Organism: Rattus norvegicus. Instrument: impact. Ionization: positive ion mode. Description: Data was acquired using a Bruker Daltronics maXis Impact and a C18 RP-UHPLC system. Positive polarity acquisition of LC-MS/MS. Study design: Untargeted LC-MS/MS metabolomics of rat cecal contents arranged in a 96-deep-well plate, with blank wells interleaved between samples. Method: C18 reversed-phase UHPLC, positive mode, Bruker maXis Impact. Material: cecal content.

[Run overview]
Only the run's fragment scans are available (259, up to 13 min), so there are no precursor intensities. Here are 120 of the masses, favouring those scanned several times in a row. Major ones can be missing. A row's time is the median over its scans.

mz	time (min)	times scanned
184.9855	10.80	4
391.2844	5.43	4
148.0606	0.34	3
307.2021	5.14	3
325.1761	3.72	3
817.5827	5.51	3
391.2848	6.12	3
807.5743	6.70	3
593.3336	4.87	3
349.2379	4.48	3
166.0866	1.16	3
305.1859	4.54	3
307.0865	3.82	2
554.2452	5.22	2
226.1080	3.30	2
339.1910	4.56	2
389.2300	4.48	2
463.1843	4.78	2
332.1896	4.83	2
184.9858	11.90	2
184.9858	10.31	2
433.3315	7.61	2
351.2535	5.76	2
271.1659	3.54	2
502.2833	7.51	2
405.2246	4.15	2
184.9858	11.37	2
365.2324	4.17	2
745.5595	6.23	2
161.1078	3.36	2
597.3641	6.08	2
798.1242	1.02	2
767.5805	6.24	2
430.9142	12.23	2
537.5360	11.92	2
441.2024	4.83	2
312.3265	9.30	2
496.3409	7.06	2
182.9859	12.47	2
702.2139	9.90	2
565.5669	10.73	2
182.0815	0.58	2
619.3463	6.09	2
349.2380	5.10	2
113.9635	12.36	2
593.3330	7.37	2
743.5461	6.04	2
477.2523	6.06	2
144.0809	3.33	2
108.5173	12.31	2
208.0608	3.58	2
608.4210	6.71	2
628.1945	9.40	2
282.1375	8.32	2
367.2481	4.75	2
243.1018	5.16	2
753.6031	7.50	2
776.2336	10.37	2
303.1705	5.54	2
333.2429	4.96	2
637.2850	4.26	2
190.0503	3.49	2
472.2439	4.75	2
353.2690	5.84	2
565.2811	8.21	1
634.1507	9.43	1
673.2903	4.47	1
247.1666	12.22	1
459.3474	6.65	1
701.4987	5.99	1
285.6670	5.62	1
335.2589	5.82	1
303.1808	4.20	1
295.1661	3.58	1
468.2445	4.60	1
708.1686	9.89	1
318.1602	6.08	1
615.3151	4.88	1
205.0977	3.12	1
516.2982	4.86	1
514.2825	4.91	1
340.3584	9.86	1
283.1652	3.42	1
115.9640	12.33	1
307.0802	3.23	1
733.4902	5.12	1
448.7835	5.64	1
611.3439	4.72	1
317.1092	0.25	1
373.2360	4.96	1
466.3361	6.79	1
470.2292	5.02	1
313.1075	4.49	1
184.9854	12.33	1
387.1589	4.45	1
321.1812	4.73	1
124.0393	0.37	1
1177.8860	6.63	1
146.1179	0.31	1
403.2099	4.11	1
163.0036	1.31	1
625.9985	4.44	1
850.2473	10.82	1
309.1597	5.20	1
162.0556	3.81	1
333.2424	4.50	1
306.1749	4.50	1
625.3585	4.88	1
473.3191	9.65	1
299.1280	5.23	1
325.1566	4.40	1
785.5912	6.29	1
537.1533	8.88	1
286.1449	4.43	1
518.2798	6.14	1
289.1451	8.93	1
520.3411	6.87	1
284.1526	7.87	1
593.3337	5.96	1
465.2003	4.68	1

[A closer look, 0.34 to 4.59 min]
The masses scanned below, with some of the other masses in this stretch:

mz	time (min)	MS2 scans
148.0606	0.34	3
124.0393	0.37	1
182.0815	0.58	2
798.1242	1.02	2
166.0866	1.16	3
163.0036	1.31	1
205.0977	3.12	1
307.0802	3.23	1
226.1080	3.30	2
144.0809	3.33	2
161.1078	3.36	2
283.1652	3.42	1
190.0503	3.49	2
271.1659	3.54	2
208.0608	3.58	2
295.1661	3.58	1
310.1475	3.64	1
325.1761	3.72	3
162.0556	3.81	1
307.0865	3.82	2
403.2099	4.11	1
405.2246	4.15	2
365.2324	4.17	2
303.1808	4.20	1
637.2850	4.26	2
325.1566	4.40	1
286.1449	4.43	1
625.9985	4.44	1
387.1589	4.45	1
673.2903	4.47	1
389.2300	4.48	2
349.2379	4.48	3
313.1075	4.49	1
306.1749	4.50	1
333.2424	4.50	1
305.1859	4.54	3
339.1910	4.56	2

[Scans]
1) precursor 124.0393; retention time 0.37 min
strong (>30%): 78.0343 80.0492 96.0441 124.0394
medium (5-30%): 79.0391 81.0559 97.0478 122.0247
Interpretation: Likely nicotinic acid, O=C(O)c1cccnc1 (C6H5NO2, [M+H]+). (p = 0.89). Likely class: Pyridines and derivatives.
Peaks: m/z 124.0394 C6H6NO2+ precursor; m/z 96.0441 C5H6NO+; m/z 80.0492 C5H6N+; m/z 78.0343 C5H4N+
Chance of each structure for C6H5NO2 [M+H]+: nicotinic acid, O=C(O)c1cccnc1 0.89; other 0.11

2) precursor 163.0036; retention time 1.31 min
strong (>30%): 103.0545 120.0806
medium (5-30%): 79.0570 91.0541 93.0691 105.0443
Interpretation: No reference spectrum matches. Formula: undetermined.

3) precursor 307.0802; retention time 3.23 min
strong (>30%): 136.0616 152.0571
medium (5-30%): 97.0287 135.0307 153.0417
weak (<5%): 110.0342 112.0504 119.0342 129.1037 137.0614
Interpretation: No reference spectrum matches. Formula: undetermined. By mass alone: 136.0616 C5H6N5+, 97.0287 C5H5O2+. Often a marker: 136.0616 (protonated adenine); isomers are possible.

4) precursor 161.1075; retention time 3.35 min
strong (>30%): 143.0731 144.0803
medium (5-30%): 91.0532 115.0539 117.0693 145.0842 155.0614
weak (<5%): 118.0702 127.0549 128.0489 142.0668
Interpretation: Likely Tryptamine, NCCc1c[nH]c2ccccc12 (C10H12N2, [M+H]+). (p = 0.83). Likely class: Indoles and derivatives.
Peaks: m/z 144.0803 C10H10N+; m/z 143.0731 C10H9N+•; m/z 117.0693 C9H9+; m/z 115.0539 C9H7+; m/z 91.0532 C7H7+
Chance of each structure for C10H12N2 [M+H]+: Tryptamine, NCCc1c[nH]c2ccccc12 0.83; other 0.17

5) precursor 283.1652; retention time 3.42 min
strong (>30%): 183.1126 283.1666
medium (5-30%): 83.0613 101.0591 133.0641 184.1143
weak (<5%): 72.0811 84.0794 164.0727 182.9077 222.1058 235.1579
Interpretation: Best ion formula, uncertain: C14H23N2O4+. This ion alone may not settle the call. (p = 0.74).
Peaks: m/z 283.1666 C14H23N2O4+ precursor; m/z 183.1126 C9H15N2O2+; m/z 133.0641 C9H9O+; m/z 101.0591 C5H9O2+; m/z 83.0613 C4H7N2+; m/z 72.0811 C4H10N+

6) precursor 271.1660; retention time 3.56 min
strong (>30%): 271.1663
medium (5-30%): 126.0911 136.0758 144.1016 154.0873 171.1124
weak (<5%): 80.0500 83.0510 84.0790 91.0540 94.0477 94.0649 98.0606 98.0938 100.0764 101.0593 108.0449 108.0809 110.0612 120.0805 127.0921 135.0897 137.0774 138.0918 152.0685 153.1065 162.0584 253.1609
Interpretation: C13H23N2O4+; most likely C13H22N2O4 as [M+H]+. No structure assigned. (p = 0.77).
Peaks: m/z 271.1663 C13H23N2O4+ precursor; m/z 171.1124 C8H15N2O2+; m/z 144.1016 C7H14NO2+; m/z 138.0918 C8H12NO+; m/z 136.0758 C8H10NO+; m/z 126.0911 C7H12NO+; m/z 120.0805 C8H10N+; m/z 108.0809 C7H10N+; m/z 108.0449 C6H6NO+; m/z 101.0593 C5H9O2+; m/z 100.0764 C5H10NO+; m/z 98.0606 C5H8NO+; m/z 94.0649 C6H8N+; m/z 91.0540 C7H7+; m/z 80.0500 C5H6N+
Chance of each structure for C13H22N2O4 [M+H]+: O=C(O)CCCCN=CCC=NCCCCC(=O)O (in silico) 0.10; other 0.90

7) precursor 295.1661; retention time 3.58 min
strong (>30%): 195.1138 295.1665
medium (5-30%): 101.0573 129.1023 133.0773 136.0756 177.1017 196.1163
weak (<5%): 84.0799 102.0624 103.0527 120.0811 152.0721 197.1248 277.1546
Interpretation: Composition C15H23N2O4+; not identified further. This scan alone may not settle the call.

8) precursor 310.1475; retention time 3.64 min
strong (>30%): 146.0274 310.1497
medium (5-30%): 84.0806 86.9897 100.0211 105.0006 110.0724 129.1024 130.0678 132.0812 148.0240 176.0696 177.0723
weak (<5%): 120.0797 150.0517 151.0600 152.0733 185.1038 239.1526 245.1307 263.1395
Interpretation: C16H24NO3S+; most likely C16H23NO3S as [M+H]+. No structure assigned. (p = 0.75).
Peaks: m/z 310.1497 C16H24NO3S+ precursor; m/z 176.0696 C10H10NO2+; m/z 146.0274 C5H8NO2S+; m/z 132.0812 C9H10N+; m/z 130.0678 C6H12NS+; m/z 105.0006 C3H5O2S+; m/z 100.0211 C4H6NS+; m/z 86.9897 C3H3OS+; m/z 84.0806 C5H10N+
Chance of each structure for C16H23NO3S [M+H]+: CCC(C)(C)c1ccc(OCC2NC(C(=O)O)CS2)cc1 0.33; Cc1ccc(C(C)(C)C)c(OCC2NC(C(=O)O)CS2)c1 0.06; other 0.61

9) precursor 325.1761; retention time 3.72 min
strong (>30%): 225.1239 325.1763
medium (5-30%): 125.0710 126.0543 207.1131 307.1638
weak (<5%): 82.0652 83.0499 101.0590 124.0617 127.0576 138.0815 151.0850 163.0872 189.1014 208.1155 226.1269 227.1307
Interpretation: C16H25N2O5+; most likely C16H24N2O5 as [M+H]+. No structure assigned. This scan alone may not settle the call. (p = 0.73).
Peaks: m/z 325.1763 C16H25N2O5+ precursor; m/z 225.1239 C11H17N2O3+; m/z 207.1131 C11H15N2O2+; m/z 163.0872 C9H11N2O+; m/z 126.0543 C6H8NO2+; m/z 125.0710 C6H9N2O+; m/z 101.0590 C5H9O2+; m/z 83.0499 C5H7O+

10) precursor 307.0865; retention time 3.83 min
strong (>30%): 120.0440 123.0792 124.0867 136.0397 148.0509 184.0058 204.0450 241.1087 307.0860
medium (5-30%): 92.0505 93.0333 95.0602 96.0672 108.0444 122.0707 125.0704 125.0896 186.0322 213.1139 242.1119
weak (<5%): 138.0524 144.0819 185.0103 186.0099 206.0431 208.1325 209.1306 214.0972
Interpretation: Likely Cc1cc(C)nc(NS(=O)(=O)c2ccc(NC=O)cc2)n1 (C13H14N4O3S, [M+H]+). (p = 0.72). Likely class: Benzene and substituted derivatives.
Peaks: m/z 307.0860 C13H15N4O3S+ precursor; m/z 241.1087 C13H13N4O+; m/z 214.0972 C12H12N3O+; m/z 213.1139 C12H13N4+; m/z 186.0322 C6H8N3O2S+; m/z 184.0058 C7H6NO3S+; m/z 148.0509 C7H6N3O+; m/z 136.0397 C7H6NO2+; m/z 125.0704 C6H9N2O+; m/z 124.0867 C6H10N3+; m/z 123.0792 C6H9N3+•; m/z 122.0707 C6H8N3+; m/z 120.0440 C7H6NO+; m/z 108.0444 C6H6NO+; m/z 95.0602 C5H7N2+; m/z 93.0333 C6H5O+
Chance of each structure for C13H14N4O3S [M+H]+: Cc1cc(C)nc(NS(=O)(=O)c2ccc(NC=O)cc2)n1 0.72; other 0.28

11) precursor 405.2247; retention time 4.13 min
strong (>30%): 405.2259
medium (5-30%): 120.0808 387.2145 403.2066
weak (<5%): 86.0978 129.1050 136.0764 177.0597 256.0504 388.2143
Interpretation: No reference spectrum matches. Formula candidates: C19H37N2O3S2+, score 0.10. Neutral losses: H2O to 387.2145. By mass alone: 120.0808 C8H10N+. Often a marker: 120.0808 (phenylalanine immonium); isomers are possible.

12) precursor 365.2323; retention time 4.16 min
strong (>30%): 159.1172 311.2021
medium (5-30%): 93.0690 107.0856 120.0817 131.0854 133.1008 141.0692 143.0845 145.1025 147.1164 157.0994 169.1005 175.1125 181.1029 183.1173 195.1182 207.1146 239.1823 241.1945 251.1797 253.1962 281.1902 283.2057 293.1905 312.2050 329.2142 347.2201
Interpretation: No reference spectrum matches. Formula: undetermined. Neutral losses: H2O to 347.2201. By mass alone: 159.1172 C12H15+, 147.1164 C11H15+, 141.0692 C11H9+, 133.1008 C10H13+, 131.0854 C10H11+, 107.0856 C8H11+.

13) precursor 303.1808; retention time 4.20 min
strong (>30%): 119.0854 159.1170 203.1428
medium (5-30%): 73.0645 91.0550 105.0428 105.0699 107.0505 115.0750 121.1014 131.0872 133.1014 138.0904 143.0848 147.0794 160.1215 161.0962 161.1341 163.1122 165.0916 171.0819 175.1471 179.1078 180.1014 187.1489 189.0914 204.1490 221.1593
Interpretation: Best ion formula, uncertain: C15H27O6+. (p = 0.75).
Peaks: m/z 203.1428 C14H19O+; m/z 189.0914 C12H13O2+; m/z 187.1489 C14H19+; m/z 175.1471 C13H19+; m/z 165.0916 C10H13O2+; m/z 163.1122 C11H15O+; m/z 161.0962 C11H13O+; m/z 159.1170 C12H15+; m/z 147.0794 C10H11O+; m/z 143.0848 C11H11+; m/z 133.1014 C10H13+; m/z 121.1014 C9H13+; m/z 119.0854 C9H11+; m/z 115.0750 C6H11O2+; m/z 105.0699 C8H9+; m/z 91.0550 C7H7+; m/z 73.0645 C4H9O+

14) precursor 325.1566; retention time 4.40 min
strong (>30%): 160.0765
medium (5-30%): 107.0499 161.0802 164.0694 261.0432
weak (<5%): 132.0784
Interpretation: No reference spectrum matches. Formula candidates: C16H22FN2O4+, score 0.70. Top candidate: [M+H]+ of C16H21FN2O4.

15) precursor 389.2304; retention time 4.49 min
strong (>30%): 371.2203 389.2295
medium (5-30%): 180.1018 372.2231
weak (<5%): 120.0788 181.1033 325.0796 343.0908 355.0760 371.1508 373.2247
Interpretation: Likely Arbaprostil, CCCCCC(C)(O)C=CC1C(O)CC(=O)C1CC=CCCCC(=O)O (C21H34O5, [M+Na]+). (p = 0.74). Likely class: Fatty Acyls.
Peaks: m/z 389.2295 C21H34NaO5+ precursor; m/z 371.2203 C21H32NaO4+
Chance of each structure for C21H34O5 [M+Na]+: Arbaprostil, CCCCCC(C)(O)C=CC1C(O)CC(=O)C1CC=CCCCC(=O)O 0.74; other 0.26

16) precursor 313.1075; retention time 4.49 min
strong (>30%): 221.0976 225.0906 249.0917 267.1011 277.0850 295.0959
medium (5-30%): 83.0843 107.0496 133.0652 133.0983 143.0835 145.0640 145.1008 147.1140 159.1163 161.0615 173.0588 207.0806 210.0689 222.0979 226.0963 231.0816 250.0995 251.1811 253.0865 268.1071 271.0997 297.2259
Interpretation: C18H17O5+; most likely C18H16O5 as [M+H]+. No structure assigned. (p = 0.86).
Peaks: m/z 295.0959 C18H15O4+; m/z 277.0850 C18H13O3+; m/z 267.1011 C17H15O3+; m/z 253.0865 C16H13O3+; m/z 250.0995 C17H14O2+•; m/z 249.0917 C17H13O2+; m/z 225.0906 C15H13O2+; m/z 207.0806 C15H11O+; m/z 173.0588 C11H9O2+; m/z 145.1008 C11H13+; m/z 145.0640 C10H9O+; m/z 133.0652 C9H9O+; m/z 107.0496 C7H7O+

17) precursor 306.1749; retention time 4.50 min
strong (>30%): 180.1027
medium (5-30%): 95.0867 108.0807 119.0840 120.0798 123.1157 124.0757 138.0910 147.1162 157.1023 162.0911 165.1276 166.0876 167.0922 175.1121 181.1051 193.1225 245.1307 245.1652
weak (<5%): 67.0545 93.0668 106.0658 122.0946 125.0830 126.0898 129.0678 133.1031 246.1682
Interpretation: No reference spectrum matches. Formula: undetermined. By mass alone: 108.0807 C7H10N+.

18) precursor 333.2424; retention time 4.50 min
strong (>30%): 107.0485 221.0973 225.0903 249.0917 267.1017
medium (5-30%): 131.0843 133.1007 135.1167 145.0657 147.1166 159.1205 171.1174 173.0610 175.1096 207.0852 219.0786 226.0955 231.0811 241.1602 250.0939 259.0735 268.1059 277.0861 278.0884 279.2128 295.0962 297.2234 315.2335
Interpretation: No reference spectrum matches. Formula: undetermined. By mass alone: 171.1174 C13H15+, 147.1166 C11H15+, 135.1167 C10H15+, 133.1007 C10H13+.

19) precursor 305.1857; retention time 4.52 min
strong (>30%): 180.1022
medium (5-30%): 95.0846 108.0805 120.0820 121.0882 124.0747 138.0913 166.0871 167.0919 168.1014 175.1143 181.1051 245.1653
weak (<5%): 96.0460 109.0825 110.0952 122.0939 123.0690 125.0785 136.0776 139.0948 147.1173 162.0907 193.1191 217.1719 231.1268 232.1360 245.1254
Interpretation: Best ion formula, uncertain: C17H25N2O3+. This scan alone may not settle the call. (p = 0.72).
Peaks: m/z 245.1653 C15H21N2O+; m/z 180.1022 C10H14NO2+; m/z 168.1014 C9H14NO2+; m/z 166.0871 C9H12NO2+; m/z 162.0907 C10H12NO+; m/z 147.1173 C11H15+; m/z 138.0913 C8H12NO+; m/z 124.0747 C7H10NO+; m/z 108.0805 C7H10N+; m/z 95.0846 C7H11+

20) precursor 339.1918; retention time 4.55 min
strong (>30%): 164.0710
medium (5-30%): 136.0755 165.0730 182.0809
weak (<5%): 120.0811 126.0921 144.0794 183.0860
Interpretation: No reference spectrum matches. Formula candidates: C17H27N2O5+, score 0.62. Top candidate: [M+H]+ of C17H26N2O5. If C17H27N2O5+: assigned ions: 182.0809 C9H12NO3+, 164.0710 C9H10NO2+, 136.0755 C8H10NO+, 120.0811 C8H10N+.

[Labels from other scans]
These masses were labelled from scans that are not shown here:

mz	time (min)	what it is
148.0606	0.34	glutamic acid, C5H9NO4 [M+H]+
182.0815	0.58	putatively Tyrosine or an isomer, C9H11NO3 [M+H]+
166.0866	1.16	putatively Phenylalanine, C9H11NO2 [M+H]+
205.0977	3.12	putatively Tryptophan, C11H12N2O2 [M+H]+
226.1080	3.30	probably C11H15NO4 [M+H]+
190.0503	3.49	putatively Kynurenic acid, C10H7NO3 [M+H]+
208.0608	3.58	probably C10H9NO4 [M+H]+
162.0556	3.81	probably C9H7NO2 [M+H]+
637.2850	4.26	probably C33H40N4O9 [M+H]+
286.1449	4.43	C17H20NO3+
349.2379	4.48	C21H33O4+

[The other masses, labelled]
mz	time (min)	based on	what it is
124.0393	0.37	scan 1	likely nicotinic acid, C6H5NO2 [M+H]+
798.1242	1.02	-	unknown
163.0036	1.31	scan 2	unknown
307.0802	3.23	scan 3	unknown
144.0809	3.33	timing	probably [M+H-NH3]+ of the molecule that gives 161.1078 (likely Tryptamine)
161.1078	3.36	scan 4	likely Tryptamine, C10H12N2 [M+H]+
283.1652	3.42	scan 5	tentatively C14H23N2O4+
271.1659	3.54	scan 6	probably C13H22N2O4 [M+H]+
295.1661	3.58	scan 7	probably C15H23N2O4+
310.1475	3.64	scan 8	probably C16H23NO3S [M+H]+
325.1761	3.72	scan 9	probably C16H24N2O5 [M+H]+
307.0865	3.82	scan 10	likely Cc1cc(C)nc(NS(=O)(=O)c2ccc(NC=O)cc2)n1, C13H14N4O3S [M+H]+
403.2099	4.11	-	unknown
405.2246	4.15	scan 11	unknown
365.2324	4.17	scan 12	unknown
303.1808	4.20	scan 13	tentatively C15H27O6+
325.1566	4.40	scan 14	unknown
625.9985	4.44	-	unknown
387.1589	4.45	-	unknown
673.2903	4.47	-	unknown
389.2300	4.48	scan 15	likely Arbaprostil, C21H34O5 [M+Na]+
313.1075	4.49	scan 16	probably C18H16O5 [M+H]+
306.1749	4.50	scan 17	unknown
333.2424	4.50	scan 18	unknown
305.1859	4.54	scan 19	tentatively C17H25N2O3+
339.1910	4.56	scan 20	unknown

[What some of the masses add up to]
- At 3.36 min, 2 masses probably come from one molecule, likely Tryptamine (C10H12N2): 161.1078 [M+H]+ and 144.0809 [M+H-NH3]+.